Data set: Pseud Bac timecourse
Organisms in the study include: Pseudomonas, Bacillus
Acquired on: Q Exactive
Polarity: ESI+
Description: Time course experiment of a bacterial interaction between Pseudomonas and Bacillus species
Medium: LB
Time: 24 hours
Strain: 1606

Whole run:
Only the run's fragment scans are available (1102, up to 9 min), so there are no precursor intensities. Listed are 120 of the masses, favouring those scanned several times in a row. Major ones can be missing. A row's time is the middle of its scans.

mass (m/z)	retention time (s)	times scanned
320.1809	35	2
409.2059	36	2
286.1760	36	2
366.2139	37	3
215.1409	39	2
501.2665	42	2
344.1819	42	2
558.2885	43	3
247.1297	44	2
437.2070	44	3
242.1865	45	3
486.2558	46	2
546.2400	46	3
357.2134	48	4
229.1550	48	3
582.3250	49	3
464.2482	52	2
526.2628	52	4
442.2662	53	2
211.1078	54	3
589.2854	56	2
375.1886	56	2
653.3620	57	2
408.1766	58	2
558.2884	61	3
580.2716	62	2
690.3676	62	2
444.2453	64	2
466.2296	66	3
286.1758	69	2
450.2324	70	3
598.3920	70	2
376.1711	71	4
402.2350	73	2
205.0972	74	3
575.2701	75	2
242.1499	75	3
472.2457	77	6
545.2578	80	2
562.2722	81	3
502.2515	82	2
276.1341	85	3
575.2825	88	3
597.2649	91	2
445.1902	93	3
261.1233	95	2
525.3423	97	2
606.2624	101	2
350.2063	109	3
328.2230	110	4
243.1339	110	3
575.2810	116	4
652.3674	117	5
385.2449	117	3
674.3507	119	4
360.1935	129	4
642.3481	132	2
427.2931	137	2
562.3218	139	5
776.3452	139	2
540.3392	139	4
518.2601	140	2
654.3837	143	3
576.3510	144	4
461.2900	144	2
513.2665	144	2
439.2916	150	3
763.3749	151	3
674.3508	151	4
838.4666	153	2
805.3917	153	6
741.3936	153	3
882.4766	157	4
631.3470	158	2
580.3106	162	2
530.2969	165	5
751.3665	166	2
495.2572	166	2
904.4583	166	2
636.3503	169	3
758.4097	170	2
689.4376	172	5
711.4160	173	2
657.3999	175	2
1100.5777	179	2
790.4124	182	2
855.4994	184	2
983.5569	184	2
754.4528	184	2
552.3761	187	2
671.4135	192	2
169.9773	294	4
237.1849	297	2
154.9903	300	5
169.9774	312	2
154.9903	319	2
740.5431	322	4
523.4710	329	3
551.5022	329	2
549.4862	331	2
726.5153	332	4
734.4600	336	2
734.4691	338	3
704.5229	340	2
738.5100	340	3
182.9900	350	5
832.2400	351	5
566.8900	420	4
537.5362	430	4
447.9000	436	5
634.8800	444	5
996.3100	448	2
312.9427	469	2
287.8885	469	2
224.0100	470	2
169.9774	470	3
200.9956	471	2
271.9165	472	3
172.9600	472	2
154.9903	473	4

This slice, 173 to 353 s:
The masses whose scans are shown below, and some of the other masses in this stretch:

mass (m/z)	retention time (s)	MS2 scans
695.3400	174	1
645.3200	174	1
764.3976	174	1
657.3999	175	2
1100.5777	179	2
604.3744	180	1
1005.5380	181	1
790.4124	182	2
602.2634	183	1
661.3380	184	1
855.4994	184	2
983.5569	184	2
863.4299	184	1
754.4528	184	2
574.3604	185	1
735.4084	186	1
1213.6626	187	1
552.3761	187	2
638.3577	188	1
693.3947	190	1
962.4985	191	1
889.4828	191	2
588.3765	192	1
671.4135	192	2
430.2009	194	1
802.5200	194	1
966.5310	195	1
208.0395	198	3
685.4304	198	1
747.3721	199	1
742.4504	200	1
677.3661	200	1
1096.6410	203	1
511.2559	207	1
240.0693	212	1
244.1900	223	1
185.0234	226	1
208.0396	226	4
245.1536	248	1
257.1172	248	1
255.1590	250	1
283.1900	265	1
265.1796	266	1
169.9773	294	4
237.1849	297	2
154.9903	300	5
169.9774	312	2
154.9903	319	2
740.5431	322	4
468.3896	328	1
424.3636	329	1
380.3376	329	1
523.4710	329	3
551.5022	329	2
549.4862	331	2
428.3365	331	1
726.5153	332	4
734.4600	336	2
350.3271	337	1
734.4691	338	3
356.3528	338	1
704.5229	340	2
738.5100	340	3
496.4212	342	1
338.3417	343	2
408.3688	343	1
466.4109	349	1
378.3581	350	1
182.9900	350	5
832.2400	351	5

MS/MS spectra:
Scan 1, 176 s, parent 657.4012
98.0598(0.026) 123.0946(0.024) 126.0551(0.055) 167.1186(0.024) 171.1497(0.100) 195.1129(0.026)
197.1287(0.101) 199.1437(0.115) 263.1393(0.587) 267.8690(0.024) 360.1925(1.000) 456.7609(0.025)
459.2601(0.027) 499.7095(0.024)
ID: Fragments with one fitting formula: 171.1497 C9H19N2O+, 126.0551 C6H8NO2+. Ranked ion formulas (unconfirmed): C39H53N4O5+ 0.10.

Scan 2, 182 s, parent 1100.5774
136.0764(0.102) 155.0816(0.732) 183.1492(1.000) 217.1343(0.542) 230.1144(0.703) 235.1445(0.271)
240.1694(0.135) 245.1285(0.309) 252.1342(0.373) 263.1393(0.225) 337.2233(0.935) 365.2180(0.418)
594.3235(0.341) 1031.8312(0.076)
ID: [M+H]+ of C55H77N11O13; a weak lead is CCC(C)C(NC(=O)C1CCCN1C(=O)CNC(=O)C1CCCN1C(=O)C(Cc1ccccc1)NC(=O)C1CCCN1C(=O)C(Cc1ccc(O)cc1)NC(=O)C(N)C(C)C)C(=O)N1CCCC1C(=O)NC(CC(N)=O)C(=O)O or something close to it. (p = 0.51).
Fragment ions: 263.1393: C14H19N2O3+ | 252.1342: C12H18N3O3+ | 245.1285: C14H17N2O2+ | 240.1694: C10H20N6O+• | 235.1445: C13H19N2O2+ | 217.1343: C13H17N2O+ | 183.1492: C10H19N2O+ | 155.0816: C7H11N2O2+ | 136.0764: C8H10NO+
Possible structures for C55H77N11O13 [M+H]+ (probability): CCC(C)C(NC(=O)C1CCCN1C(=O)CNC(=O)C1CCCN1C(=O)C(Cc1ccccc1)NC(=O)C1CCCN1C(=O)C(Cc1ccc(O)cc1)NC(=O)C(N)C(C)C)C(=O)N1CCCC1C(=O)NC(CC(N)=O)C(=O)O: 20% | something else: 80%

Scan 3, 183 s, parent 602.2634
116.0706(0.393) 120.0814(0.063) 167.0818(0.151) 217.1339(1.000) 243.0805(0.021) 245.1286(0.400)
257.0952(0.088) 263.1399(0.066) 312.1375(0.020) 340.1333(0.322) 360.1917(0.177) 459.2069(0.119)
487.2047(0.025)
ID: Ion C29H40N5O7S+, likely [M+H]+ of C29H39N5O7S; structure open. (p = 1.00).
Fragment ions: 459.2069: C23H31N4O4S+ | 340.1333: C15H22N3O4S+ | 263.1399: C14H19N2O3+ | 245.1286: C14H17N2O2+ | 217.1339: C13H17N2O+ | 167.0818: C8H11N2O2+ | 120.0814: C8H10N+ | 116.0706: C5H10NO2+
Possible structures for C29H39N5O7S [M+H]+ (probability): CSCCC(NC(=O)C1CCC(=O)N1)C(=O)N1CCCC1C(=O)NC(Cc1ccccc1)C(=O)N1CCCC1C(=O)O (in silico): 22% | something else: 78%

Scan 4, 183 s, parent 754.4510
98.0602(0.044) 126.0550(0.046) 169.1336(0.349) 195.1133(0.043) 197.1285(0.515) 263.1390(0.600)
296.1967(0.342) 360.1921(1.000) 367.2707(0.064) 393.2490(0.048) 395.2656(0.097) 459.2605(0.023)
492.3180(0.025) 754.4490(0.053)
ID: The ion is C39H60N7O8+. (p = 0.92).
Fragment ions: 754.4490: C39H60N7O8+ (precursor) | 367.2707: C19H35N4O3+ | 296.1967: C15H26N3O3+ | 263.1390: C14H19N2O3+ | 197.1285: C10H17N2O2+ | 195.1133: C10H15N2O2+ | 169.1336: C9H17N2O+ | 126.0550: C6H8NO2+ | 98.0602: C5H8NO+

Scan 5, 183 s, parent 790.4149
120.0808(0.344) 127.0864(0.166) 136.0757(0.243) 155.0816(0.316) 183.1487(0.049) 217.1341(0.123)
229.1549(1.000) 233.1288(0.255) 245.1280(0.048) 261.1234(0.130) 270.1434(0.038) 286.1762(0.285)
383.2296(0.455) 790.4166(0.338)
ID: [M+H]+ of C41H55N7O9; probably CCC(C)C(NC(=O)C1CCCN1C(=O)CNC(=O)C1CCCN1C(=O)C(Cc1ccccc1)NC(=O)C1CCCN1C(=O)C(N)Cc1ccc(O)cc1)C(=O)O or a near isomer. (p = 0.76).
Fragment ions: 790.4166: C41H56N7O9+ (precursor) | 383.2296: C18H31N4O5+ | 286.1762: C13H24N3O4+ | 261.1234: C14H17N2O3+ | 245.1280: C14H17N2O2+ | 233.1288: C13H17N2O2+ | 229.1549: C11H21N2O3+ | 217.1341: C13H17N2O+ | 183.1487: C10H19N2O+ | 155.0816: C7H11N2O2+ | 136.0757: C8H10NO+ | 127.0864: C6H11N2O+ | 120.0808: C8H10N+

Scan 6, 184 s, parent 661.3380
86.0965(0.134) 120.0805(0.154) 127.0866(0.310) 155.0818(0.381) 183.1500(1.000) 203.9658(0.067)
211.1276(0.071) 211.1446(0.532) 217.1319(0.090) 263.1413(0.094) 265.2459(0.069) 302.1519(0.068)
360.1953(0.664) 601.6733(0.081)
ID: Ion C32H49N6O7S+, likely [M+H]+ of C32H48N6O7S; structure open. (p = 0.94).
Fragment ions: 211.1446: C11H19N2O2+ | 183.1500: C10H19N2O+ | 155.0818: C7H11N2O2+ | 127.0866: C6H11N2O+ | 120.0805: C8H10N+ | 86.0965: C5H12N+
Possible structures for C32H48N6O7S [M+H]+ (probability): CSCCC(NC(=O)C(CC(C)C)NC(=O)C1CCCN1C(=O)C(Cc1ccccc1)NC(=O)C1CCCN1C(=O)CN)C(=O)O (in silico): 16% | CCC(C)C(NC(=O)C1CCCN1C(=O)C(Cc1ccccc1)NC(=O)C1CCCN1C(=O)CN)C(=O)NC(CCSC)C(=O)O (in silico): 5% | something else: 79%

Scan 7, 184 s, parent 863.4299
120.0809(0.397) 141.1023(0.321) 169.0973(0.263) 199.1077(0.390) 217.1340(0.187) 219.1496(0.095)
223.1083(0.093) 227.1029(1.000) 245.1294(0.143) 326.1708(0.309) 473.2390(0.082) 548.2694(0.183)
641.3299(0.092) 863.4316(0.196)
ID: Ion C43H59N8O11+, likely [M+H]+ of C43H58N8O11; structure open. (p = 0.90).
Fragment ions: 863.4316: C43H59N8O11+ (precursor) | 326.1708: C15H24N3O5+ | 245.1294: C14H17N2O2+ | 227.1029: C10H15N2O4+ | 223.1083: C11H15N2O3+ | 219.1496: C13H19N2O+ | 217.1340: C13H17N2O+ | 199.1077: C9H15N2O3+ | 169.0973: C8H13N2O2+ | 141.1023: C7H13N2O+ | 120.0809: C8H10N+

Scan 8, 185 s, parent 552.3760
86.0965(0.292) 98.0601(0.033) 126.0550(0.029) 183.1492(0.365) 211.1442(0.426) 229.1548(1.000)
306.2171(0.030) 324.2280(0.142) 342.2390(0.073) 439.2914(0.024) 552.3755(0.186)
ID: Ion C28H50N5O6+, likely [M+H]+ of C28H49N5O6; structure open. (p = 1.00).
Fragment ions: 552.3755: C28H50N5O6+ (precursor) | 342.2390: C17H32N3O4+ | 324.2280: C17H30N3O3+ | 229.1548: C11H21N2O3+ | 211.1442: C11H19N2O2+ | 183.1492: C10H19N2O+ | 86.0965: C5H12N+
Possible structures for C28H49N5O6 [M+H]+ (probability): CC(C)CC(N)C(=O)N1CCCC1C(=O)NC(CC(C)C)C(=O)N1CCCC1C(=O)NC(CC(C)C)C(=O)O: 33% | CCC(C)C(N)C(=O)N1CCCC1C(=O)NC(C(=O)N1CCCC1C(=O)NC(C(=O)O)C(C)CC)C(C)CC (in silico): 10% | something else: 57%

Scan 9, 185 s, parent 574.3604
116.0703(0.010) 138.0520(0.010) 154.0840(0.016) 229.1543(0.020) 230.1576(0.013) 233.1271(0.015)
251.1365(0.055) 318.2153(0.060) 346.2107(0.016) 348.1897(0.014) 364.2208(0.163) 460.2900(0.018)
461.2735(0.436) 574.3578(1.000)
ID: Ion C28H49N5NaO6+, likely [M+Na]+ of C28H49N5O6; structure open. (p = 0.95).
Fragment ions: 574.3578: C28H49N5NaO6+ (precursor) | 461.2735: C22H38N4NaO5+ | 460.2900: C22H39N5NaO4+ | 364.2208: C17H31N3NaO4+ | 318.2153: C16H29N3NaO2+ | 251.1365: C11H20N2NaO3+ | 229.1543: C11H21N2O3+
Possible structures for C28H49N5O6 [M+Na]+ (probability): CCC(C)C(N)C(=O)N1CCCC1C(=O)NC(C(=O)N1CCCC1C(=O)NC(C(=O)O)C(C)CC)C(C)CC (in silico): 14% | CC(C)CC(N)C(=O)N1CCCC1C(=O)NC(CC(C)C)C(=O)N1CCCC1C(=O)NC(CC(C)C)C(=O)O: 7% | something else: 79%

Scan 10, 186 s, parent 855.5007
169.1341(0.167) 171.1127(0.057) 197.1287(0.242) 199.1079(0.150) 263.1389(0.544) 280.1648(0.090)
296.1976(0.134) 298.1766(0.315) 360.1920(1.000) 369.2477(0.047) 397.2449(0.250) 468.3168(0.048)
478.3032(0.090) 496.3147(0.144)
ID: [M+H]+ of C43H66N8O10; a weak lead is CC(C)C(NC(=O)C(NC(=O)C1CCCN1C(=O)C(N)C(C)O)C(C)C)C(=O)NC(C(=O)N1CCCC1C(=O)N1CCCC1C(=O)NC(Cc1ccccc1)C(=O)O)C(C)C or something close to it. (p = 0.64).
Fragment ions: 478.3032: C24H40N5O5+ | 369.2477: C17H37O8+ | 296.1976: C15H26N3O3+ | 280.1648: C14H22N3O3+ | 263.1389: C14H19N2O3+ | 199.1079: C9H15N2O3+ | 197.1287: C10H17N2O2+ | 171.1127: C8H15N2O2+ | 169.1341: C9H17N2O+

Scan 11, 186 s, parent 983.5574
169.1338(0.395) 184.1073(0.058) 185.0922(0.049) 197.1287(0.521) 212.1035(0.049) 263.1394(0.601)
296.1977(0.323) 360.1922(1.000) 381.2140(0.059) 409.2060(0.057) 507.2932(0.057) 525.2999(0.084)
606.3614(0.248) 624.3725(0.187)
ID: Ion C48H75N10O12+, likely [M+H]+ of C48H74N10O12; structure open. (p = 0.80).
Fragment ions: 296.1977: C15H26N3O3+ | 263.1394: C14H19N2O3+ | 212.1035: C9H14N3O3+ | 197.1287: C10H17N2O2+ | 185.0922: C8H13N2O3+ | 184.1073: C8H14N3O2+ | 169.1338: C9H17N2O+

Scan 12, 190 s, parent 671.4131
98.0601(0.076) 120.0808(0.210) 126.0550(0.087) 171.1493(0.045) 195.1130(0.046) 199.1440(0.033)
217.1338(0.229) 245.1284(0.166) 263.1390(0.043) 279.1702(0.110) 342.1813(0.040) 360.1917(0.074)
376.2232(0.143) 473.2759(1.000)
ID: Ion C35H55N6O7+, likely [M+H]+ of C35H54N6O7; structure open. (p = 1.00). Class: Polypeptides.
Fragment ions: 473.2759: C25H37N4O5+ | 376.2232: C20H30N3O4+ | 360.1917: C19H26N3O4+ | 279.1702: C15H23N2O3+ | 263.1390: C14H19N2O3+ | 245.1284: C14H17N2O2+ | 217.1338: C13H17N2O+ | 195.1130: C10H15N2O2+ | 171.1493: C9H19N2O+ | 126.0550: C6H8NO2+ | 120.0808: C8H10N+ | 98.0601: C5H8NO+
Possible structures for C35H54N6O7 [M+H]+ (probability): CC(C)CC(NC(=O)C(Cc1ccccc1)NC(=O)C1CCCN1C(=O)C1CCCN1C(=O)C(NC(=O)C(N)C(C)C)C(C)C)C(=O)O: 47% | CCC(C)C(NC(=O)C(Cc1ccccc1)NC(=O)C1CCCN1C(=O)C1CCCN1C(=O)C(NC(=O)C(N)C(C)C)C(C)C)C(=O)O (in silico): 3% | something else: 50%

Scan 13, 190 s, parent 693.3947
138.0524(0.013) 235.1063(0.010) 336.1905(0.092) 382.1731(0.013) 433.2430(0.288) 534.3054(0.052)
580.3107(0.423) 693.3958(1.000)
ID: Elutes with scan 12, and the two masses fit one molecule, C35H54N6O7, as [M+H]+ there and [M+Na]+ here. The ion is then C35H54N6NaO7+.
Fragment ions: 693.3958: C35H54N6NaO7+ (precursor) | 580.3107: C29H43N5NaO6+ | 534.3054: C28H41N5NaO4+
Possible structures for C35H54N6O7 [M+Na]+ (probability): CC(C)CC(NC(=O)C(Cc1ccccc1)NC(=O)C1CCCN1C(=O)C1CCCN1C(=O)C(NC(=O)C(N)C(C)C)C(C)C)C(=O)O: 45% | CCC(C)C(NC(=O)C(Cc1ccccc1)NC(=O)C1CCCN1C(=O)C1CCCN1C(=O)C(NC(=O)C(N)C(C)C)C(C)C)C(=O)O (in silico): 5% | something else: 50%

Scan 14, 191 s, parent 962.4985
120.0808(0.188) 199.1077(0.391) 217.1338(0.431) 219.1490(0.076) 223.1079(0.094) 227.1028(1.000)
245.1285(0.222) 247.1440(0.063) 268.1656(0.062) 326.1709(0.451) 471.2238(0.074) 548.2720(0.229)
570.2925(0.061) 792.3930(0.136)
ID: Ion C48H68N9O12+, likely [M+H]+ of C48H67N9O12; structure open. (p = 0.93). Class: Carboxylic acids and derivatives.
Fragment ions: 326.1709: C15H24N3O5+ | 268.1656: C13H22N3O3+ | 247.1440: C14H19N2O2+ | 245.1285: C14H17N2O2+ | 227.1028: C10H15N2O4+ | 223.1079: C11H15N2O3+ | 219.1490: C13H19N2O+ | 217.1338: C13H17N2O+ | 199.1077: C9H15N2O3+ | 120.0808: C8H10N+
Possible structures for C48H67N9O12 [M+H]+ (probability): CC(NC(=O)C(N)C(C)C)C(=O)N1CCCC1C(=O)NC(Cc1ccccc1)C(=O)N1CCCC1C(=O)NC(CCC(=O)O)C(=O)NC(C(=O)NC(Cc1ccccc1)C(=O)NCC(=O)O)C(C)C (in silico): 11% | something else: 89%

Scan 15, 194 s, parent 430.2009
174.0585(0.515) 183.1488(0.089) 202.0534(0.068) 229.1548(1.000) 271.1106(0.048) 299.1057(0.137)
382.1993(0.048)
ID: Ion C19H32N3O6S+, likely [M+H]+ of C19H31N3O6S; structure open. (p = 0.92). Class: Carboxylic acids and derivatives.
Fragment ions: 299.1057: C13H19N2O4S+ | 271.1106: C12H19N2O3S+ | 229.1548: C11H21N2O3+ | 202.0534: C8H12NO3S+ | 183.1488: C10H19N2O+ | 174.0585: C7H12NO2S+

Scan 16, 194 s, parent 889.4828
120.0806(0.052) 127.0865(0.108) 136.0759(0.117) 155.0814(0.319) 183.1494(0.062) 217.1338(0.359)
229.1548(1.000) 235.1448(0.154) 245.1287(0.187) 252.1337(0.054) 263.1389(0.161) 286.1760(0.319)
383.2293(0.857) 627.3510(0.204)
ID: [M+H]+ of C46H64N8O10; a weak lead is CCC(C)C(NC(=O)C1CCCN1C(=O)CNC(=O)C1CCCN1C(=O)C(Cc1ccccc1)NC(=O)C1CCCN1C(=O)C(Cc1ccc(O)cc1)NC(=O)C(N)C(C)C)C(=O)O or something close to it. (p = 0.51). Class: Carboxylic acids and derivatives.
Fragment ions: 286.1760: C13H24N3O4+ | 263.1389: C14H19N2O3+ | 252.1337: C12H18N3O3+ | 245.1287: C14H17N2O2+ | 235.1448: C13H19N2O2+ | 229.1548: C11H21N2O3+ | 217.1338: C13H17N2O+ | 183.1494: C10H19N2O+ | 155.0814: C7H11N2O2+ | 136.0759: C8H10NO+ | 127.0865: C6H11N2O+ | 120.0806: C8H10N+
Possible structures for C46H64N8O10 [M+H]+ (probability): CCC(C)C(NC(=O)C1CCCN1C(=O)CNC(=O)C1CCCN1C(=O)C(Cc1ccccc1)NC(=O)C1CCCN1C(=O)C(Cc1ccc(O)cc1)NC(=O)C(N)C(C)C)C(=O)O: 37% | CCC(C)C(NC(=O)C1CCCN1C(=O)CNC(=O)C1CCCN1C(=O)C(Cc1ccccc1)NC(=O)C1CCCN1C(=O)C(NC(=O)C(N)Cc1ccc(O)cc1)C(C)C)C(=O)O (in silico): 3% | something else: 60%

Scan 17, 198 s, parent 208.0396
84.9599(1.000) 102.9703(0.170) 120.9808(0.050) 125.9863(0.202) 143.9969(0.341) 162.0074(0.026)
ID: Reads as calcium adduct ion (CaC7H10N3O2+). (p = 0.80)

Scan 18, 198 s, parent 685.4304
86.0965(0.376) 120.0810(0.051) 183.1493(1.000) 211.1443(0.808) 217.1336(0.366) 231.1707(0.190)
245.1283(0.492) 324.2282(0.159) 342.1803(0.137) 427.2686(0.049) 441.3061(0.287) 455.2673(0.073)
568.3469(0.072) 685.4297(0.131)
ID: Ion C36H57N6O7+, likely [M+H]+ of C36H56N6O7; structure open. (p = 0.98).
Fragment ions: 685.4297: C36H57N6O7+ (precursor) | 441.3061: C22H41N4O5+ | 427.2686: C23H39O7+ | 342.1803: C19H24N3O3+ | 324.2282: C17H30N3O3+ | 245.1283: C14H17N2O2+ | 231.1707: C11H23N2O3+ | 217.1336: C13H17N2O+ | 211.1443: C11H19N2O2+ | 183.1493: C10H19N2O+ | 120.0810: C8H10N+ | 86.0965: C5H12N+

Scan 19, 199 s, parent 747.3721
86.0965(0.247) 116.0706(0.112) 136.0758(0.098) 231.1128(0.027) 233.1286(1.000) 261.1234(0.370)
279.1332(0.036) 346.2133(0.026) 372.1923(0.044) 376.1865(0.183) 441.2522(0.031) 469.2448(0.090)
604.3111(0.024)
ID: Ion C39H51N6O9+, likely [M+H]+ of C39H50N6O9; structure open. (p = 0.97). Class: Polypeptides.
Fragment ions: 376.1865: C19H26N3O5+ | 372.1923: C20H26N3O4+ | 261.1234: C14H17N2O3+ | 233.1286: C13H17N2O2+ | 136.0758: C8H10NO+ | 116.0706: C5H10NO2+ | 86.0965: C5H12N+
Possible structures for C39H50N6O9 [M+H]+ (probability): CC(C)CC(NC(=O)C(Cc1ccccc1)NC(=O)C1CCC(=O)N1)C(=O)N1CCCC1C(=O)NC(Cc1ccc(O)cc1)C(=O)N1CCCC1C(=O)O (in silico): 18% | something else: 82%

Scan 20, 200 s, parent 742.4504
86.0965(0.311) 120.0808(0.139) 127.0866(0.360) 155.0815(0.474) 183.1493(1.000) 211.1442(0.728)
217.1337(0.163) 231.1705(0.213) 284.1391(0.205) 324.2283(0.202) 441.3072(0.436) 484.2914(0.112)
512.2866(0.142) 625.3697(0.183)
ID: Ion C38H60N7O8+, likely [M+H]+ of C38H59N7O8; structure open. (p = 0.96).
Fragment ions: 625.3697: C33H49N6O6+ | 512.2866: C27H38N5O5+ | 441.3072: C22H41N4O5+ | 324.2283: C17H30N3O3+ | 284.1391: C16H18N3O2+ | 231.1705: C11H23N2O3+ | 217.1337: C13H17N2O+ | 211.1442: C11H19N2O2+ | 183.1493: C10H19N2O+ | 155.0815: C7H11N2O2+ | 127.0866: C6H11N2O+ | 120.0808: C8H10N+ | 86.0965: C5H12N+
Possible structures for C38H59N7O8 [M+H]+ (probability): CCC(C)C(NC(=O)C(NC(=O)C1CCCN1C(=O)C(Cc1ccccc1)NC(=O)C1CCCN1C(=O)CN)C(C)CC)C(=O)NC(C(=O)O)C(C)C: 48% | CCC(C)C(NC(=O)C1CCCN1C(=O)C(Cc1ccccc1)NC(=O)C1CCCN1C(=O)CN)C(=O)NC(CC(C)C)C(=O)NC(C(=O)O)C(C)C: 12% | something else: 40%

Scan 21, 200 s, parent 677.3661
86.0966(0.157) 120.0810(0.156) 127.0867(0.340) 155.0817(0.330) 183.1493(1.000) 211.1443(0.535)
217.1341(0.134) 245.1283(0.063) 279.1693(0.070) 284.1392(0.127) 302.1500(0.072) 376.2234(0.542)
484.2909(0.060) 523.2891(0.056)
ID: Ion C36H49N6O7+, likely [M+H]+ of C36H48N6O7; structure open. (p = 0.99).
Fragment ions: 523.2891: C24H39N6O7+ | 484.2909: C26H38N5O4+ | 376.2234: C20H30N3O4+ | 302.1500: C16H20N3O3+ | 284.1392: C16H18N3O2+ | 245.1283: C14H17N2O2+ | 217.1341: C13H17N2O+ | 211.1443: C11H19N2O2+ | 183.1493: C10H19N2O+ | 155.0817: C7H11N2O2+ | 127.0867: C6H11N2O+ | 120.0810: C8H10N+ | 86.0966: C5H12N+

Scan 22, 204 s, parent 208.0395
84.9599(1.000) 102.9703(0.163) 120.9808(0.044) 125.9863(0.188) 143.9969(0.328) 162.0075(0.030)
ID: Reads as calcium adduct ion (CaC7H10N3O2+). (p = 0.80)

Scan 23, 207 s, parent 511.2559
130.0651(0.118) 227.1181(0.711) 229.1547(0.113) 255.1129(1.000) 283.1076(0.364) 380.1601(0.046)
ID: Ion C27H35N4O6+, likely [M+H]+ of C27H34N4O6; structure open. (p = 0.95).
Fragment ions: 380.1601: C21H22N3O4+ | 283.1076: C16H15N2O3+ | 255.1129: C15H15N2O2+ | 229.1547: C11H21N2O3+ | 227.1181: C14H15N2O+ | 130.0651: C9H8N+

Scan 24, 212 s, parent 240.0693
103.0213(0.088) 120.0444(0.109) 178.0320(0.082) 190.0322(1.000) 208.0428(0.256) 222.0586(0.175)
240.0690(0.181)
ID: Ion C11H14NO3S+, likely [M+H]+ of C11H13NO3S; structure open. (p = 0.97).
Fragment ions: 240.0690: C11H14NO3S+ (precursor) | 222.0586: C11H12NO2S+ (H2O lost) | 208.0428: C10H10NO2S+ (CH4O lost) | 190.0322: C10H8NOS+ | 178.0320: C9H8NOS+ (C2H6O2 lost) | 120.0444: C7H6NO+ | 103.0213: C4H7OS+
Possible structures for C11H13NO3S [M+H]+ (probability): COC(O)C1CSC(c2ccccc2O)=N1 (in silico): 9% | COCC1(O)CSC(c2ccccc2O)=N1 (in silico): 4% | COC1(CO)CSC(c2ccccc2O)=N1 (in silico): 3% | COC1SC(c2ccccc2O)=NC1CO (in silico): 3% | something else: 81%

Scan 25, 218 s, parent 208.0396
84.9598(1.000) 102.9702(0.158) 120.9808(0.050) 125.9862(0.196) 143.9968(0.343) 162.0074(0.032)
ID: Reads as calcium adduct ion (CaC7H10N3O2+). (p = 0.80)

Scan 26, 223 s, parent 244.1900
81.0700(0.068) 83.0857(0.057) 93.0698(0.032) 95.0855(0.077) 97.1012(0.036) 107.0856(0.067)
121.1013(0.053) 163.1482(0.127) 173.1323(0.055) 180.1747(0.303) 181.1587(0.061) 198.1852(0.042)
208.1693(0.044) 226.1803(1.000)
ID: Ion C13H26NO3+, likely [M+H]+ of C13H25NO3; structure open. (p = 0.99).
Fragment ions: 226.1803: C13H24NO2+ (H2O lost) | 208.1693: C13H22NO+ (2 H2O lost) | 198.1852: C12H24NO+ (CH2O2 lost) | 181.1587: C12H21O+ (CH5NO2 lost) | 180.1747: C12H22N+ (CH2O2 + H2O lost) | 173.1323: C13H17+ | 163.1482: C12H19+ | 121.1013: C9H13+ | 107.0856: C8H11+ | 95.0855: C7H11+ | 83.0857: C6H11+ | 81.0700: C6H9+
Possible structures for C13H25NO3 [M+H]+ (probability): 13-amino-13-oxotridecanoic acid, NC(=O)CCCCCCCCCCCC(=O)O (in silico): 21% | something else: 79%

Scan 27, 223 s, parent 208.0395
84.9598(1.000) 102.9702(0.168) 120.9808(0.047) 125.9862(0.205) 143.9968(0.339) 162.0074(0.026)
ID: Reads as calcium adduct ion (CaC7H10N3O2+). (p = 0.80)

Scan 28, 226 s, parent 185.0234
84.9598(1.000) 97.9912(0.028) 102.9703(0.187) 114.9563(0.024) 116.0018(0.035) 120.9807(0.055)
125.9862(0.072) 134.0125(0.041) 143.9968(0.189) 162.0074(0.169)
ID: Reads as calcium adduct ion (CaC5H9N2O3+). (p = 0.93)

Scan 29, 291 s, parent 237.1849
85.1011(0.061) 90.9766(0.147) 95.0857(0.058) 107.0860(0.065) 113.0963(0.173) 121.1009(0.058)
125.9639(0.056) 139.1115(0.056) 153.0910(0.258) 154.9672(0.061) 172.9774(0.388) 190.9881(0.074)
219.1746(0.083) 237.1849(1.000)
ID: The ion is C15H25O2+. (p = 1.00).
Fragment ions: 237.1849: C15H25O2+ (precursor) | 219.1746: C15H23O+ (H2O lost) | 153.0910: C9H13O2+ (C6H12 lost) | 139.1115: C9H15O+ (C6H10O lost) | 121.1009: C9H13+ | 113.0963: C7H13O+ | 107.0860: C8H11+ | 95.0857: C7H11+ | 85.1011: C6H13+

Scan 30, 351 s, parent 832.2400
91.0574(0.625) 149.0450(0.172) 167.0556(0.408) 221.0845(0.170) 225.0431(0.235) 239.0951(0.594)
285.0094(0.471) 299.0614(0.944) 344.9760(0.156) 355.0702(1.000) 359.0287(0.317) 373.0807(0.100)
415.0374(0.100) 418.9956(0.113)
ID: Likely siloxane background ion. (p = 0.95)

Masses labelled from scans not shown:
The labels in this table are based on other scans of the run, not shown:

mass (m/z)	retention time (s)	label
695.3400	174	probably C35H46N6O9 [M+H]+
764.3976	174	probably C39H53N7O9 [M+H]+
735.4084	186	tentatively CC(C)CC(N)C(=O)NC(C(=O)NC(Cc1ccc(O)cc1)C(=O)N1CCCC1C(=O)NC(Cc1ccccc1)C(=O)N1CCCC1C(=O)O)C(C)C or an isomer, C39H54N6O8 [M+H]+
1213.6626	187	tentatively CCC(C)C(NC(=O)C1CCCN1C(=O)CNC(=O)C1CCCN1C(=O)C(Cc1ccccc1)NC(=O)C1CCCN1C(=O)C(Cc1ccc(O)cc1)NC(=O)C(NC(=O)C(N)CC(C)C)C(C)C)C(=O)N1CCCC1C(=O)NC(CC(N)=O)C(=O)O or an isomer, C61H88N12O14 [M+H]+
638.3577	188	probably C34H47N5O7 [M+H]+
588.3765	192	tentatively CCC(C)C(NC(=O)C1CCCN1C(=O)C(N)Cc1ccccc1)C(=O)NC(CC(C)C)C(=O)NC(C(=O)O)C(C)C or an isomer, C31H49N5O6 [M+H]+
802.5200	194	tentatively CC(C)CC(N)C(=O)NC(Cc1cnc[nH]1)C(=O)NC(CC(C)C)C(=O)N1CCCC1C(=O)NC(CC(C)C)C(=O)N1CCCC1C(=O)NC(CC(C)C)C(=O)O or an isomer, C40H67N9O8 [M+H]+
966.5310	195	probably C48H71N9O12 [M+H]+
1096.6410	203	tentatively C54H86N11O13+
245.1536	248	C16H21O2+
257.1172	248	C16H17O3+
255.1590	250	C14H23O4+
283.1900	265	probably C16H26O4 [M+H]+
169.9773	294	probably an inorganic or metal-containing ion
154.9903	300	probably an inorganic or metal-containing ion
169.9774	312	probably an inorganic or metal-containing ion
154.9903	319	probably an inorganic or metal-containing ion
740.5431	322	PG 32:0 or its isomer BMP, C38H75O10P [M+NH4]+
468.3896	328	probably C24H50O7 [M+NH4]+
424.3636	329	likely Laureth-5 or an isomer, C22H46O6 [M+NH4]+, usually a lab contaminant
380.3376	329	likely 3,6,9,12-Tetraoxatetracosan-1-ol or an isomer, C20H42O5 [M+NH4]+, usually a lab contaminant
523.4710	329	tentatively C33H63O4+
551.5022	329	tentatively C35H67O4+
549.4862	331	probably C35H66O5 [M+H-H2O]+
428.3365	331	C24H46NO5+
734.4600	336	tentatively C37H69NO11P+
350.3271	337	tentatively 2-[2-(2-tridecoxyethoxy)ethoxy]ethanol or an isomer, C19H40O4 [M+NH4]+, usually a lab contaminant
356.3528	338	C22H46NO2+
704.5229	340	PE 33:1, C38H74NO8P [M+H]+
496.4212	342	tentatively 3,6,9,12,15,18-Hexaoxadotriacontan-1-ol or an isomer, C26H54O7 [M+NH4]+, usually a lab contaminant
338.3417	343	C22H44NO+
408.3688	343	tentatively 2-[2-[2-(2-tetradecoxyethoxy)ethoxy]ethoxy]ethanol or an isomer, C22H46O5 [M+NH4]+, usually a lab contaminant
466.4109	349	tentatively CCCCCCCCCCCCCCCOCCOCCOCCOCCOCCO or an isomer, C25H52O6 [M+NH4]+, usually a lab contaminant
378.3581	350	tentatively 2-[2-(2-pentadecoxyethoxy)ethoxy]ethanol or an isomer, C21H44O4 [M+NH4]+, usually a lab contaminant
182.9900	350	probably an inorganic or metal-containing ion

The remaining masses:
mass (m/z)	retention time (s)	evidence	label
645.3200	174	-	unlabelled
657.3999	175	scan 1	unlabelled
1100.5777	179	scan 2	tentatively CCC(C)C(NC(=O)C1CCCN1C(=O)CNC(=O)C1CCCN1C(=O)C(Cc1ccccc1)NC(=O)C1CCCN1C(=O)C(Cc1ccc(O)cc1)NC(=O)C(N)C(C)C)C(=O)N1CCCC1C(=O)NC(CC(N)=O)C(=O)O or an isomer, C55H77N11O13 [M+H]+
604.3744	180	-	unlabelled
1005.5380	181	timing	probably [M+Na]+ of the molecule that gives 983.5569 (C48H74N10O12)
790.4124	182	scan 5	likely CCC(C)C(NC(=O)C1CCCN1C(=O)CNC(=O)C1CCCN1C(=O)C(Cc1ccccc1)NC(=O)C1CCCN1C(=O)C(N)Cc1ccc(O)cc1)C(=O)O or an isomer, C41H55N7O9 [M+H]+
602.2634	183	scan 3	probably C29H39N5O7S [M+H]+
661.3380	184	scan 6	probably C32H48N6O7S [M+H]+
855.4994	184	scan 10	tentatively CC(C)C(NC(=O)C(NC(=O)C1CCCN1C(=O)C(N)C(C)O)C(C)C)C(=O)NC(C(=O)N1CCCC1C(=O)N1CCCC1C(=O)NC(Cc1ccccc1)C(=O)O)C(C)C or an isomer, C43H66N8O10 [M+H]+
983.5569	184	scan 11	probably C48H74N10O12 [M+H]+
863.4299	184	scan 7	probably C43H58N8O11 [M+H]+
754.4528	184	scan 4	C39H60N7O8+
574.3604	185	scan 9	probably C28H49N5O6 [M+Na]+
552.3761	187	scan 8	probably C28H49N5O6 [M+H]+
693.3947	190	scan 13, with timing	probably [M+Na]+ of the molecule that gives 671.4135 (C35H54N6O7)
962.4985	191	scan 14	probably C48H67N9O12 [M+H]+
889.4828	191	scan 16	tentatively CCC(C)C(NC(=O)C1CCCN1C(=O)CNC(=O)C1CCCN1C(=O)C(Cc1ccccc1)NC(=O)C1CCCN1C(=O)C(Cc1ccc(O)cc1)NC(=O)C(N)C(C)C)C(=O)O or an isomer, C46H64N8O10 [M+H]+
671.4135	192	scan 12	probably C35H54N6O7 [M+H]+
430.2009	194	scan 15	probably C19H31N3O6S [M+H]+
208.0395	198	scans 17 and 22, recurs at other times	probably a calcium adduct ion (perhaps background, or a peak's tail)
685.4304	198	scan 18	probably C36H56N6O7 [M+H]+
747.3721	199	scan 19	probably C39H50N6O9 [M+H]+
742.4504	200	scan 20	probably C38H59N7O8 [M+H]+
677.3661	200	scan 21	probably C36H48N6O7 [M+H]+
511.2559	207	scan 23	probably C27H34N4O6 [M+H]+
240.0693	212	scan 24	probably C11H13NO3S [M+H]+
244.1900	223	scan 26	probably C13H25NO3 [M+H]+
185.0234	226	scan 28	probably a calcium adduct ion
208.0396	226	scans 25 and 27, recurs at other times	probably a calcium adduct ion (perhaps background, or a peak's tail)
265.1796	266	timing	probably [M+H-H2O]+ of the molecule that gives 283.1900 (C16H26O4)
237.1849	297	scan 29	C15H25O2+
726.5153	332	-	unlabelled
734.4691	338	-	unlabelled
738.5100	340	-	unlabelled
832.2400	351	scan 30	probably a siloxane background ion

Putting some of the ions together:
- At 184 s, 2 masses probably come from one molecule, C48H74N10O12: 983.5569 [M+H]+ and 1005.5380 [M+Na]+.
- At 192 s, 2 masses probably come from one molecule, C35H54N6O7: 671.4135 [M+H]+ and 693.3947 [M+Na]+.
- At 265 s, 2 masses probably come from one molecule, C16H26O4: 283.1900 [M+H]+ and 265.1796 [M+H-H2O]+.